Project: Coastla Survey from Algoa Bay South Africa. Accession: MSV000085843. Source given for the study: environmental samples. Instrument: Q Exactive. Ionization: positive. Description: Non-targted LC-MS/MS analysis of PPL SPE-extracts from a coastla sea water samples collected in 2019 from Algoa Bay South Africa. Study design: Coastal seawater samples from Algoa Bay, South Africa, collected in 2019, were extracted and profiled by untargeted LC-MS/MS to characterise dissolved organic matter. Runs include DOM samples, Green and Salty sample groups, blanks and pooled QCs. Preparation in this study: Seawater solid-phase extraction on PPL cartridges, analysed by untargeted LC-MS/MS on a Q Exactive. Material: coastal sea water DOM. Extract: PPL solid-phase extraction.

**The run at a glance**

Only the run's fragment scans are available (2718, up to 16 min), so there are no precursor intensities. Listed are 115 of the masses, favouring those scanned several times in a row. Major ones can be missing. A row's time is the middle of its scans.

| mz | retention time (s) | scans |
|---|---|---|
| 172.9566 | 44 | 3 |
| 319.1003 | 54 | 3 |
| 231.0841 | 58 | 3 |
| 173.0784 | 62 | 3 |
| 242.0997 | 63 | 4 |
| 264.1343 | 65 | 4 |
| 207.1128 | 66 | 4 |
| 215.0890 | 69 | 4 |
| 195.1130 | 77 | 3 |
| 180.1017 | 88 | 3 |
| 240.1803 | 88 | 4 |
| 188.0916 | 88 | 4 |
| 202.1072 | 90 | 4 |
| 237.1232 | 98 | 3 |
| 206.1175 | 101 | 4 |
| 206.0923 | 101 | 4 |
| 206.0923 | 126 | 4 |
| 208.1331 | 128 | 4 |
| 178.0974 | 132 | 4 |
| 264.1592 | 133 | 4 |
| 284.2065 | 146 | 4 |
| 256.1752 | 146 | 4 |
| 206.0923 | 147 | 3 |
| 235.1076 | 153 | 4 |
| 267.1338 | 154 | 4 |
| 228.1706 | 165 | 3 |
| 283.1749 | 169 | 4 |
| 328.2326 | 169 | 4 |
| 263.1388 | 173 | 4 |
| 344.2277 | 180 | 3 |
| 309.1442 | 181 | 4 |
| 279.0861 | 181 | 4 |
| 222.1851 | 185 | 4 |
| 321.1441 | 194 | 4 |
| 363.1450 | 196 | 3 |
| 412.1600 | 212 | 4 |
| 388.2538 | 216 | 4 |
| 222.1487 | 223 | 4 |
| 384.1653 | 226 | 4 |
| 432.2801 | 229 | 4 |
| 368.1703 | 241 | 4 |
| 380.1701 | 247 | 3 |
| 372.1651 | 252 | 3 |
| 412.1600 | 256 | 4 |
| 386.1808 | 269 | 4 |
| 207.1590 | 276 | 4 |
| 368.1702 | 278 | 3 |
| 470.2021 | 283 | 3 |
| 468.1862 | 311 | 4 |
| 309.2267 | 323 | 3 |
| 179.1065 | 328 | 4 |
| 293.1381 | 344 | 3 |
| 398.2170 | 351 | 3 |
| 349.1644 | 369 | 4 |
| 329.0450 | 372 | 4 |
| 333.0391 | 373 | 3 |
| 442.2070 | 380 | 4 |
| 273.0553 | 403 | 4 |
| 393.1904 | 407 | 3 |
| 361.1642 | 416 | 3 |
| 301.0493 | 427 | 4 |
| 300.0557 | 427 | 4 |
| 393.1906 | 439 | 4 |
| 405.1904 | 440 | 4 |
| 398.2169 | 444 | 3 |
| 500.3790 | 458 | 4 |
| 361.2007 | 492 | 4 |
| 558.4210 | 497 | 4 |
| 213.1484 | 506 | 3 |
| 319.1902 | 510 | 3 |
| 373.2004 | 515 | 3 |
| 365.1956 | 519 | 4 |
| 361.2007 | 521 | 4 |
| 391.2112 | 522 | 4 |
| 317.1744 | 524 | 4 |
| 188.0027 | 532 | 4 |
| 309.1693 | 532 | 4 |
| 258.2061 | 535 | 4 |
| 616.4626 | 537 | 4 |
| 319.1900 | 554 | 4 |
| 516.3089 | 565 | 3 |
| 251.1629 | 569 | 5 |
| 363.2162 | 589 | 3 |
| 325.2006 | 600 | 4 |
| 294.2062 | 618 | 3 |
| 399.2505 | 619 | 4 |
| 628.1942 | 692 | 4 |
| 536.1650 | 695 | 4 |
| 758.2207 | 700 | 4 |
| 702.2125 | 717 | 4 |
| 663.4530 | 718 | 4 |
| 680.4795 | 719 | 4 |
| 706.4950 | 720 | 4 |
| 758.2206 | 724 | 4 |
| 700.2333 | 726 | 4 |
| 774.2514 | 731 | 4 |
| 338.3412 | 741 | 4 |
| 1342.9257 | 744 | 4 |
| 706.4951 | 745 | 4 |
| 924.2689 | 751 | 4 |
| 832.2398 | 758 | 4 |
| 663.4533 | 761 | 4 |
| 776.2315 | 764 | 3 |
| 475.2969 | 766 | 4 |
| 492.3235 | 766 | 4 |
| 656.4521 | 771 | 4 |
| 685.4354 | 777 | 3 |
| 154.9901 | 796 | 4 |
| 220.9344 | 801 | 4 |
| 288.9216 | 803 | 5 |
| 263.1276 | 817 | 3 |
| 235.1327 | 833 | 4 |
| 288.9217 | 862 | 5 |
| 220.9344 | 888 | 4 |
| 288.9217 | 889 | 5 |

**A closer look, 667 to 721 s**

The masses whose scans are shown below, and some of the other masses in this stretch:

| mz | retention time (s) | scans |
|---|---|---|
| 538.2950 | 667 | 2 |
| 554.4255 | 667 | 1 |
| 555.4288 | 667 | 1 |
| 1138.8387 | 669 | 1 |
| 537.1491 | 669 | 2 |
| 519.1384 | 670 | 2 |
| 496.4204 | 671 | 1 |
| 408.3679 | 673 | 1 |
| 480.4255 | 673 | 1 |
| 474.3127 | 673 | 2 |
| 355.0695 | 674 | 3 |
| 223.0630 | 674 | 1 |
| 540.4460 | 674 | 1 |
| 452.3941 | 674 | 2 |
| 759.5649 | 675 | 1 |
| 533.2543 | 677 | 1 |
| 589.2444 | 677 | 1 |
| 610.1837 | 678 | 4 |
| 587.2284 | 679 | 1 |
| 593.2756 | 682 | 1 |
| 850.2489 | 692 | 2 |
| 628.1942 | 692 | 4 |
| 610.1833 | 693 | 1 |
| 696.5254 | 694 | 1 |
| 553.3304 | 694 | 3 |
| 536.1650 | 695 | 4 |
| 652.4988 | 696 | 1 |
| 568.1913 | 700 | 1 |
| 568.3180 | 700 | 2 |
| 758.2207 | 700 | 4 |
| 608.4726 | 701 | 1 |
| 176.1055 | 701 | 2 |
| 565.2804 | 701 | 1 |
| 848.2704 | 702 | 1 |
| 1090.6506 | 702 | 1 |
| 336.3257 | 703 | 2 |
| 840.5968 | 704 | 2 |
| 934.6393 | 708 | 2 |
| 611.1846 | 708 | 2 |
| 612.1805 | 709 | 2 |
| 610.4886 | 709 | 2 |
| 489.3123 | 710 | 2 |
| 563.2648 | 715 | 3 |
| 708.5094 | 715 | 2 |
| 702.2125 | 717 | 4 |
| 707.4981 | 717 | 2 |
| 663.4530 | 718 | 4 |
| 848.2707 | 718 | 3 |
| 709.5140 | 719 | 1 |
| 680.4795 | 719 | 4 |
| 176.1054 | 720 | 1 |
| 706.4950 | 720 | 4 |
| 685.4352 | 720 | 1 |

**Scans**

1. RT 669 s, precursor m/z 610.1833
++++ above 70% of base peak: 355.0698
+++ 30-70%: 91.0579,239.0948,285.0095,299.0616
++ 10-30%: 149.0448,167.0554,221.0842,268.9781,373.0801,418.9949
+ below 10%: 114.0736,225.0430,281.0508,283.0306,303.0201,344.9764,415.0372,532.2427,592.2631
Reads as siloxane background ion. Confidence 0.95.

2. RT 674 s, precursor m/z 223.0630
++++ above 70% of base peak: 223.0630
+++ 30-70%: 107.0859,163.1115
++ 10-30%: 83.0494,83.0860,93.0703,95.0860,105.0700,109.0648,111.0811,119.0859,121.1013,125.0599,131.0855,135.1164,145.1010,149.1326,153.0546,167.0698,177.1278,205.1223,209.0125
Fragments with one fitting formula: 131.0855 C10H11+, 119.0859 C9H11+, 109.0648 C7H9O+, 107.0859 C8H11+, 105.0700 C8H9+, 95.0860 C7H11+, 93.0703 C7H9+, 83.0860 C6H11+, 83.0494 C5H7O+.

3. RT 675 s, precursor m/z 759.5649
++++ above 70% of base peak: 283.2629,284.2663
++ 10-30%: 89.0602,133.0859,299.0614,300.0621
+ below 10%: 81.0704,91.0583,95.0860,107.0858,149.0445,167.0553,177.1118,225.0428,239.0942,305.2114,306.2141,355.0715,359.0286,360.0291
Fragments with one fitting formula: 149.0445 C5H9O5+, 89.0602 C4H9O2+. Commonly read as 89.0602 (polyethylene glycol unit), though other structures fit.

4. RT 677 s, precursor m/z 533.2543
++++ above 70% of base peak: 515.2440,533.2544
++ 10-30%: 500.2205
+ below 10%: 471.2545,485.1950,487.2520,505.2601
Ion C33H33N4O3+, likely [M+H]+ of C33H32N4O3; structure open. Confidence 0.81. Likely class: Tetrapyrroles and derivatives.
Fragment ions:
471.2545 C32H31N4+ (CH2O3 lost)
500.2205 C32H28N4O2+•
505.2601 C32H33N4O2+ (CO lost)
515.2440 C33H31N4O2+ (H2O lost)
533.2544 C33H33N4O3+ precursor

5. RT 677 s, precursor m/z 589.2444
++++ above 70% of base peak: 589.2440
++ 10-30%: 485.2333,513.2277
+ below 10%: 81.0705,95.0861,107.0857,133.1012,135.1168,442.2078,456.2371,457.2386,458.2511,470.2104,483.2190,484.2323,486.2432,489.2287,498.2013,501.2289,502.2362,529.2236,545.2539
Precursor loses C2H4O2 to 529.2236. Fragments with one fitting formula: 135.1168 C10H15+, 107.0857 C8H11+, 95.0861 C7H11+.

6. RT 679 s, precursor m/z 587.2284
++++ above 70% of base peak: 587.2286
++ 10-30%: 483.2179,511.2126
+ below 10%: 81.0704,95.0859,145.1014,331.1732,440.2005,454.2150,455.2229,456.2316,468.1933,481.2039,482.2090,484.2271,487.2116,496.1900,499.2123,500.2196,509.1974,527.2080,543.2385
Ion C35H31N4O5+, likely [M+H]+ of C35H30N4O5; structure open. Confidence 0.74. Likely class: Tetrapyrroles and derivatives.
Structure candidates for C35H30N4O5 [M+H]+, most likely first:
C=CC1=C(C)c2cc3[nH]c(c(C=CC(=O)O)c3C)c3c4nc(cc5[nH]c(cc1n2)c(C)c5C=C)C(C)=C4C(=O)C3C(=O)OC (44%)
none of these (56%)
Fragment ions:
81.0704 C6H9+
95.0859 C7H11+
440.2005 C32H26NO+ (C3H5N3O4 lost)
456.2316 C33H30NO+ (C2HN3O4 lost)
484.2271 C34H30NO2+ (CHN3O3 lost)
487.2116 C31H27N4O2+ (C4H4O3 lost)
496.1900 C34H26NO3+ (CH5N3O2 lost)
499.2123 C32H27N4O2+ (C3H4O3 lost)
509.1974 C33H25N4O2+ (C2H6O3 lost)
511.2126 C33H27N4O2+ (C2H4O3 lost)
527.2080 C33H27N4O3+ (C2H4O2 lost)
543.2385 C34H31N4O3+ (CO2 lost)
587.2286 C35H31N4O5+ precursor

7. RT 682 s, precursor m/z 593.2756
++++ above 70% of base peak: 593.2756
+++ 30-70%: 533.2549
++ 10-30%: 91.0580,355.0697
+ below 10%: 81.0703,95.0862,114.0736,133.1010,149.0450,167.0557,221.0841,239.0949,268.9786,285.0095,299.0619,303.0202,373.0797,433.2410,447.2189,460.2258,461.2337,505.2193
Tentative composition C35H37N4O5+. Confidence 0.53.
Fragment ions:
81.0703 C6H9+
167.0557 C6H7N4O2+
239.0949 C15H13NO2+•
447.2189 C29H27N4O+ (C6H10O4 lost)
461.2337 C30H29N4O+ (C5H8O4 lost)
533.2549 C33H33N4O3+ (C2H4O2 lost)
593.2756 C35H37N4O5+ precursor

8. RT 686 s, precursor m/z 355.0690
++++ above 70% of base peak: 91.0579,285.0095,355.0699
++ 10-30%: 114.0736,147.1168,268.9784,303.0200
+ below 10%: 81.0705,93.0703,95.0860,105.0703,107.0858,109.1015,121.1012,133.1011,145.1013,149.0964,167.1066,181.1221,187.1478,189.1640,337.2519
Fragments with one fitting formula: 147.1168 C11H15+, 109.1015 C8H13+, 107.0858 C8H11+, 105.0703 C8H9+, 95.0860 C7H11+, 93.0703 C7H9+, 81.0705 C6H9+.

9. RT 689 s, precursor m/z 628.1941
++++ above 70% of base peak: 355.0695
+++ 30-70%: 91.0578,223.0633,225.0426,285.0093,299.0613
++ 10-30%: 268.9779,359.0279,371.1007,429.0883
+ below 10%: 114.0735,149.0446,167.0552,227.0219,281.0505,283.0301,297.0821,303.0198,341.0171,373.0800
Reads as siloxane background ion. Confidence 0.95.

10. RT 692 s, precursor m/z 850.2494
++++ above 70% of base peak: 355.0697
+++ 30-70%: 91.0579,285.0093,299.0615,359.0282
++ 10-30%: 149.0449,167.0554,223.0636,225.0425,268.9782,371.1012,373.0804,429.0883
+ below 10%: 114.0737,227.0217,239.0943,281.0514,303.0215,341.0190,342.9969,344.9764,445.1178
Reads as siloxane background ion. Confidence 0.95.

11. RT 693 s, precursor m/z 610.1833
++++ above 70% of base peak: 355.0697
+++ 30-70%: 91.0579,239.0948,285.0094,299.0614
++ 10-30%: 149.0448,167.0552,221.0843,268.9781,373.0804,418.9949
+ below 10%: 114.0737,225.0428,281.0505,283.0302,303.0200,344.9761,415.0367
Reads as siloxane background ion. Confidence 0.95.

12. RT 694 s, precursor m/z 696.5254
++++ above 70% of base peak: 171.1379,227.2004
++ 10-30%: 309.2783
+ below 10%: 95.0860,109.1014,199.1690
[M+NH4]+ of C36H70O11; a weak lead is CCCCCCCCCCCC(=O)OCCOCCOCCOCCOCCOCCOCCOCCOC(=O)CCCCCCC or something close to it. Confidence 0.60.
Fragment ions:
171.1379 C10H19O2+
199.1690 C12H23O2+
227.2004 C14H27O2+
309.2783 C20H37O2+

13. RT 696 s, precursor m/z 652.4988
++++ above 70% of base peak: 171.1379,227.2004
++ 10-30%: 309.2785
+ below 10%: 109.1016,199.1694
[M+NH4]+ of C34H66O10; a weak lead is CCCCCCCCCCCC(=O)OCCOCCOCCOCCOCCOCCOCCOC(=O)CCCCCCC or something close to it. Confidence 0.52. Likely class: Fatty Acyls.
Fragment ions:
171.1379 C10H19O2+
199.1694 C12H23O2+
227.2004 C14H27O2+
309.2785 C20H37O2+

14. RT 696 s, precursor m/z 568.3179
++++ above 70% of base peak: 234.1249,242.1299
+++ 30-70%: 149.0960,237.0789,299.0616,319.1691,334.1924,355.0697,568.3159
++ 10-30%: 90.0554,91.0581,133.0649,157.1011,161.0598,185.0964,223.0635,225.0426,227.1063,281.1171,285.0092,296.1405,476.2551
Fragments with one fitting formula: 157.1011 C12H13+, 90.0554 C3H8NO2+.

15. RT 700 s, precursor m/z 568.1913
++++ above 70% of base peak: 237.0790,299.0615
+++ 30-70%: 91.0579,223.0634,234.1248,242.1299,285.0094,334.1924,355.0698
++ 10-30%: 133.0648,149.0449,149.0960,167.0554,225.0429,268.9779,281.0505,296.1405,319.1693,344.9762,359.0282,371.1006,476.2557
Fragments with one fitting formula: 149.0449 C5H9O5+.

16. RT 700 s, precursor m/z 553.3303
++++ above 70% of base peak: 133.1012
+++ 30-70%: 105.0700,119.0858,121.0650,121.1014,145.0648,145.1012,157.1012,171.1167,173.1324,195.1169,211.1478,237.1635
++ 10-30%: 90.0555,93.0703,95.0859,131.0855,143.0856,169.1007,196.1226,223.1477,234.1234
Fragments with one fitting formula: 173.1324 C13H17+, 171.1167 C13H15+, 169.1007 C13H13+, 157.1012 C12H13+, 143.0856 C11H11+, 131.0855 C10H11+, 121.0650 C8H9O+, 119.0858 C9H11+, 105.0700 C8H9+, 95.0859 C7H11+, 93.0703 C7H9+, 90.0555 C3H8NO2+.

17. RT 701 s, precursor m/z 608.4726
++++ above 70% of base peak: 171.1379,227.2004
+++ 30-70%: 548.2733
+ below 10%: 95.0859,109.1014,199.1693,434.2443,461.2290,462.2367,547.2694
[M+NH4]+ of C32H62O9; a weak lead is CCCCCCCCCCCC(=O)OCCOCCOCCOCCOCCOCCOC(=O)CCCCCCC or something close to it. Confidence 0.58.
Fragment ions:
171.1379 C10H19O2+
199.1693 C12H23O2+
227.2004 C14H27O2+

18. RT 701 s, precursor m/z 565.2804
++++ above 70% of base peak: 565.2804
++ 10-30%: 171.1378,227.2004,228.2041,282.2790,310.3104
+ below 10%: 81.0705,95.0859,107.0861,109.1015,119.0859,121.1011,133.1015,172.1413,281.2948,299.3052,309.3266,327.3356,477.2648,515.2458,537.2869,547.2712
Precursor loses H2O to 547.2712, CO to 537.2869. Fragments with one fitting formula: 171.1378 C10H19O2+, 119.0859 C9H11+, 109.1015 C8H13+, 107.0861 C8H11+, 95.0859 C7H11+. Formula candidates: C21H45N2O15+, score 0.33.

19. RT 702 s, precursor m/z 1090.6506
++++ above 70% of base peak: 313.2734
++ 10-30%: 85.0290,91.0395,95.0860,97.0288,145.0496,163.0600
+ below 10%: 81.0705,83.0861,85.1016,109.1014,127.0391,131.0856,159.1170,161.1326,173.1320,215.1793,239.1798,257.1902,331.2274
Fragments with one fitting formula: 163.0600 C6H11O5+, 145.0496 C6H9O4+, 127.0391 C6H7O3+, 97.0288 C5H5O2+, 95.0860 C7H11+, 91.0395 C3H7O3+, 85.0290 C4H5O2+.

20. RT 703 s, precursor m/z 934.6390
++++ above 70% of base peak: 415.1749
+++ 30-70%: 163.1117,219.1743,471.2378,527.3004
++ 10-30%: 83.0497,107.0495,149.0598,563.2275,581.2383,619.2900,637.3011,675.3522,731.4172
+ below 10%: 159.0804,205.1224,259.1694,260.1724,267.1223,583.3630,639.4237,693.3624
Likely CC(C)(C)c1cc(CCC(=O)OCC(CO)(COC(=O)CCc2cc(C(C)(C)C)c(O)c(C(C)(C)C)c2)COC(=O)CCc2cc(C(C)(C)C)c(O)c(C(C)(C)C)c2)cc(C(C)(C)C)c1O (C56H84O10, [M+NH4]+). Confidence 0.74.
Structure candidates for C56H84O10 [M+NH4]+, most likely first:
CC(C)(C)c1cc(CCC(=O)OCC(CO)(COC(=O)CCc2cc(C(C)(C)C)c(O)c(C(C)(C)C)c2)COC(=O)CCc2cc(C(C)(C)C)c(O)c(C(C)(C)C)c2)cc(C(C)(C)C)c1O (74%)
none of these (26%)
Fragment ions:
83.0497 C5H7O+
107.0495 C7H7O+ hydroxybenzyl
149.0598 C9H9O2+
159.0804 C11H11O+
163.1117 C11H15O+
205.1224 C13H17O2+
219.1743 C15H23O+ (*Cc1cc(C(C)(C)C)c(O)c(C(C)(C)C)c1)
259.1694 C17H23O2+
267.1223 C14H19O5+
415.1749 C23H27O7+
471.2378 C27H35O7+
527.3004 C31H43O7+
581.2383 C32H37O10+
583.3630 C35H51O7+
637.3011 C36H45O10+
639.4237 C39H59O7+
693.3624 C40H53O10+

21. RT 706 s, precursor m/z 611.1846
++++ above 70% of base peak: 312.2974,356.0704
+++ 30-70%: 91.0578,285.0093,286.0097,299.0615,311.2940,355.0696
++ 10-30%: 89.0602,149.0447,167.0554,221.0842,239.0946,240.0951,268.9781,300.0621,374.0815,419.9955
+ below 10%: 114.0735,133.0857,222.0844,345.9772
Fragments with one fitting formula: 149.0447 C5H9O5+, 89.0602 C4H9O2+.

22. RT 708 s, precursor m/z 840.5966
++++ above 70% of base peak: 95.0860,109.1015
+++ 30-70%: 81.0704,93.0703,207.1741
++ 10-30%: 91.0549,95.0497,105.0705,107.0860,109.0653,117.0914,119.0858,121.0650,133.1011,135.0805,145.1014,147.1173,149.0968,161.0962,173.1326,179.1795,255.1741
Fragments with one fitting formula: 173.1326 C13H17+, 147.1173 C11H15+, 121.0650 C8H9O+, 119.0858 C9H11+, 117.0914 C6H13O2+, 109.1015 C8H13+, 109.0653 C7H9O+, 107.0860 C8H11+, 95.0860 C7H11+, 95.0497 C6H7O+, 93.0703 C7H9+, 81.0704 C6H9+.

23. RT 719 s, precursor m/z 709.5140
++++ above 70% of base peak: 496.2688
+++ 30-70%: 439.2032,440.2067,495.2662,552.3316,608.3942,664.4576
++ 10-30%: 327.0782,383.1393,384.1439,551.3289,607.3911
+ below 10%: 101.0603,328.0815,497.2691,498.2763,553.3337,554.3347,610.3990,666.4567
Precursor loses C2H7N to 664.4576. Formula candidates: C43H69N2O6+, score 0.09.

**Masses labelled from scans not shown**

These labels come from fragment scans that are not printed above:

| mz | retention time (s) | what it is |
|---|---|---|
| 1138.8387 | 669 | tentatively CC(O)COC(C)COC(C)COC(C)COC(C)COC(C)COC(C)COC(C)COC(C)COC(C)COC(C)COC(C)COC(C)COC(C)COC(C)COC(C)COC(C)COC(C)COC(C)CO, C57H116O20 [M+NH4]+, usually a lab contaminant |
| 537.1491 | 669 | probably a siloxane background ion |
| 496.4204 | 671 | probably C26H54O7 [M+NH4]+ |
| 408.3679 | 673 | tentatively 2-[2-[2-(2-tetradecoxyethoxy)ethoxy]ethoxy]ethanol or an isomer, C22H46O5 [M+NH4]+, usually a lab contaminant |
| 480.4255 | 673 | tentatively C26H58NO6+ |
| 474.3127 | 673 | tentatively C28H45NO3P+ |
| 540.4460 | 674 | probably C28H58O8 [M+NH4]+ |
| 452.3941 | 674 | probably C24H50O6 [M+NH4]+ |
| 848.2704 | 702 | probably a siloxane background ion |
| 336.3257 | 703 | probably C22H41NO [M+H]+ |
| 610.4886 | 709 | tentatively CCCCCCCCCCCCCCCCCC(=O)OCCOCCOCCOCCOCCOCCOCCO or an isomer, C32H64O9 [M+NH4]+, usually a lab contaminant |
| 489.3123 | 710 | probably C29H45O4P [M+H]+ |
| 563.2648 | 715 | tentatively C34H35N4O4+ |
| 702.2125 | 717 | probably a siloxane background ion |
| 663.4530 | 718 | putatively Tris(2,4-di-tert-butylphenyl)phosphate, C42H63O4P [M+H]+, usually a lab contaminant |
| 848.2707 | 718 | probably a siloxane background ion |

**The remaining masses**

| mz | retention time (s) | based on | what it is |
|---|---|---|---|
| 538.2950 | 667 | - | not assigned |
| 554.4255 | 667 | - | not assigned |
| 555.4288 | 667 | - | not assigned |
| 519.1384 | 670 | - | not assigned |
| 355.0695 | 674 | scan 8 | not assigned |
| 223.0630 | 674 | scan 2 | not assigned |
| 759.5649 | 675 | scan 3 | not assigned |
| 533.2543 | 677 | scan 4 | probably C33H32N4O3 [M+H]+ |
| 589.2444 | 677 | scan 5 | not assigned |
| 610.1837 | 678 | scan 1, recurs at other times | probably a siloxane background ion (perhaps background, or a peak's tail) |
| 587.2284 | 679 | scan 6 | probably C35H30N4O5 [M+H]+ |
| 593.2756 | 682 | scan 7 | tentatively C35H37N4O5+ |
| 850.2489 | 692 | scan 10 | probably a siloxane background ion |
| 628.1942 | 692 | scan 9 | probably a siloxane background ion |
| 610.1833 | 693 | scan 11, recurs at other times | probably a siloxane background ion (perhaps background, or a peak's tail) |
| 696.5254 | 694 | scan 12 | tentatively CCCCCCCCCCCC(=O)OCCOCCOCCOCCOCCOCCOCCOCCOC(=O)CCCCCCC or an isomer, C36H70O11 [M+NH4]+, usually a lab contaminant |
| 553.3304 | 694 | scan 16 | not assigned |
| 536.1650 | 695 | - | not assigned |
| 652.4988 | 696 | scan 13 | tentatively CCCCCCCCCCCC(=O)OCCOCCOCCOCCOCCOCCOCCOC(=O)CCCCCCC or an isomer, C34H66O10 [M+NH4]+, usually a lab contaminant |
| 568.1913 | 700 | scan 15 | not assigned |
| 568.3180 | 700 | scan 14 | not assigned |
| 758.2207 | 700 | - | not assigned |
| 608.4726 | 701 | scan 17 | tentatively CCCCCCCCCCCC(=O)OCCOCCOCCOCCOCCOCCOC(=O)CCCCCCC or an isomer, C32H62O9 [M+NH4]+, usually a lab contaminant |
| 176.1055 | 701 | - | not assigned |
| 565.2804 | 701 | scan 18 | not assigned |
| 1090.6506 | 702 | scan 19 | not assigned |
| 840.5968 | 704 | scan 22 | not assigned |
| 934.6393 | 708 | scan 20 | likely CC(C)(C)c1cc(CCC(=O)OCC(CO)(COC(=O)CCc2cc(C(C)(C)C)c(O)c(C(C)(C)C)c2)COC(=O)CCc2cc(C(C)(C)C)c(O)c(C(C)(C)C)c2)cc(C(C)(C)C)c1O, C56H84O10 [M+NH4]+, usually a lab contaminant |
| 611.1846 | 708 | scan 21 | not assigned |
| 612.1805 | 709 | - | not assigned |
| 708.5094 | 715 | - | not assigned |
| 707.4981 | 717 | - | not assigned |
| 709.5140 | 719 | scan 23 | not assigned |
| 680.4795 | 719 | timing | probably [M+NH4]+ of the molecule that gives 663.4530 (putatively Tris(2,4-di-tert-butylphenyl)phosphate), usually a lab contaminant |
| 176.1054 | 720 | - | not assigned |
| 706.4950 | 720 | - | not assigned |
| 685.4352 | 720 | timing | probably [M+Na]+ of the molecule that gives 663.4530 (putatively Tris(2,4-di-tert-butylphenyl)phosphate), usually a lab contaminant |

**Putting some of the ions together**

- At 718 s, 3 masses probably come from one molecule, putatively Tris(2,4-di-tert-butylphenyl)phosphate (C42H63O4P), usually a lab contaminant: 663.4530 [M+H]+, 685.4352 [M+Na]+ and 680.4795 [M+NH4]+.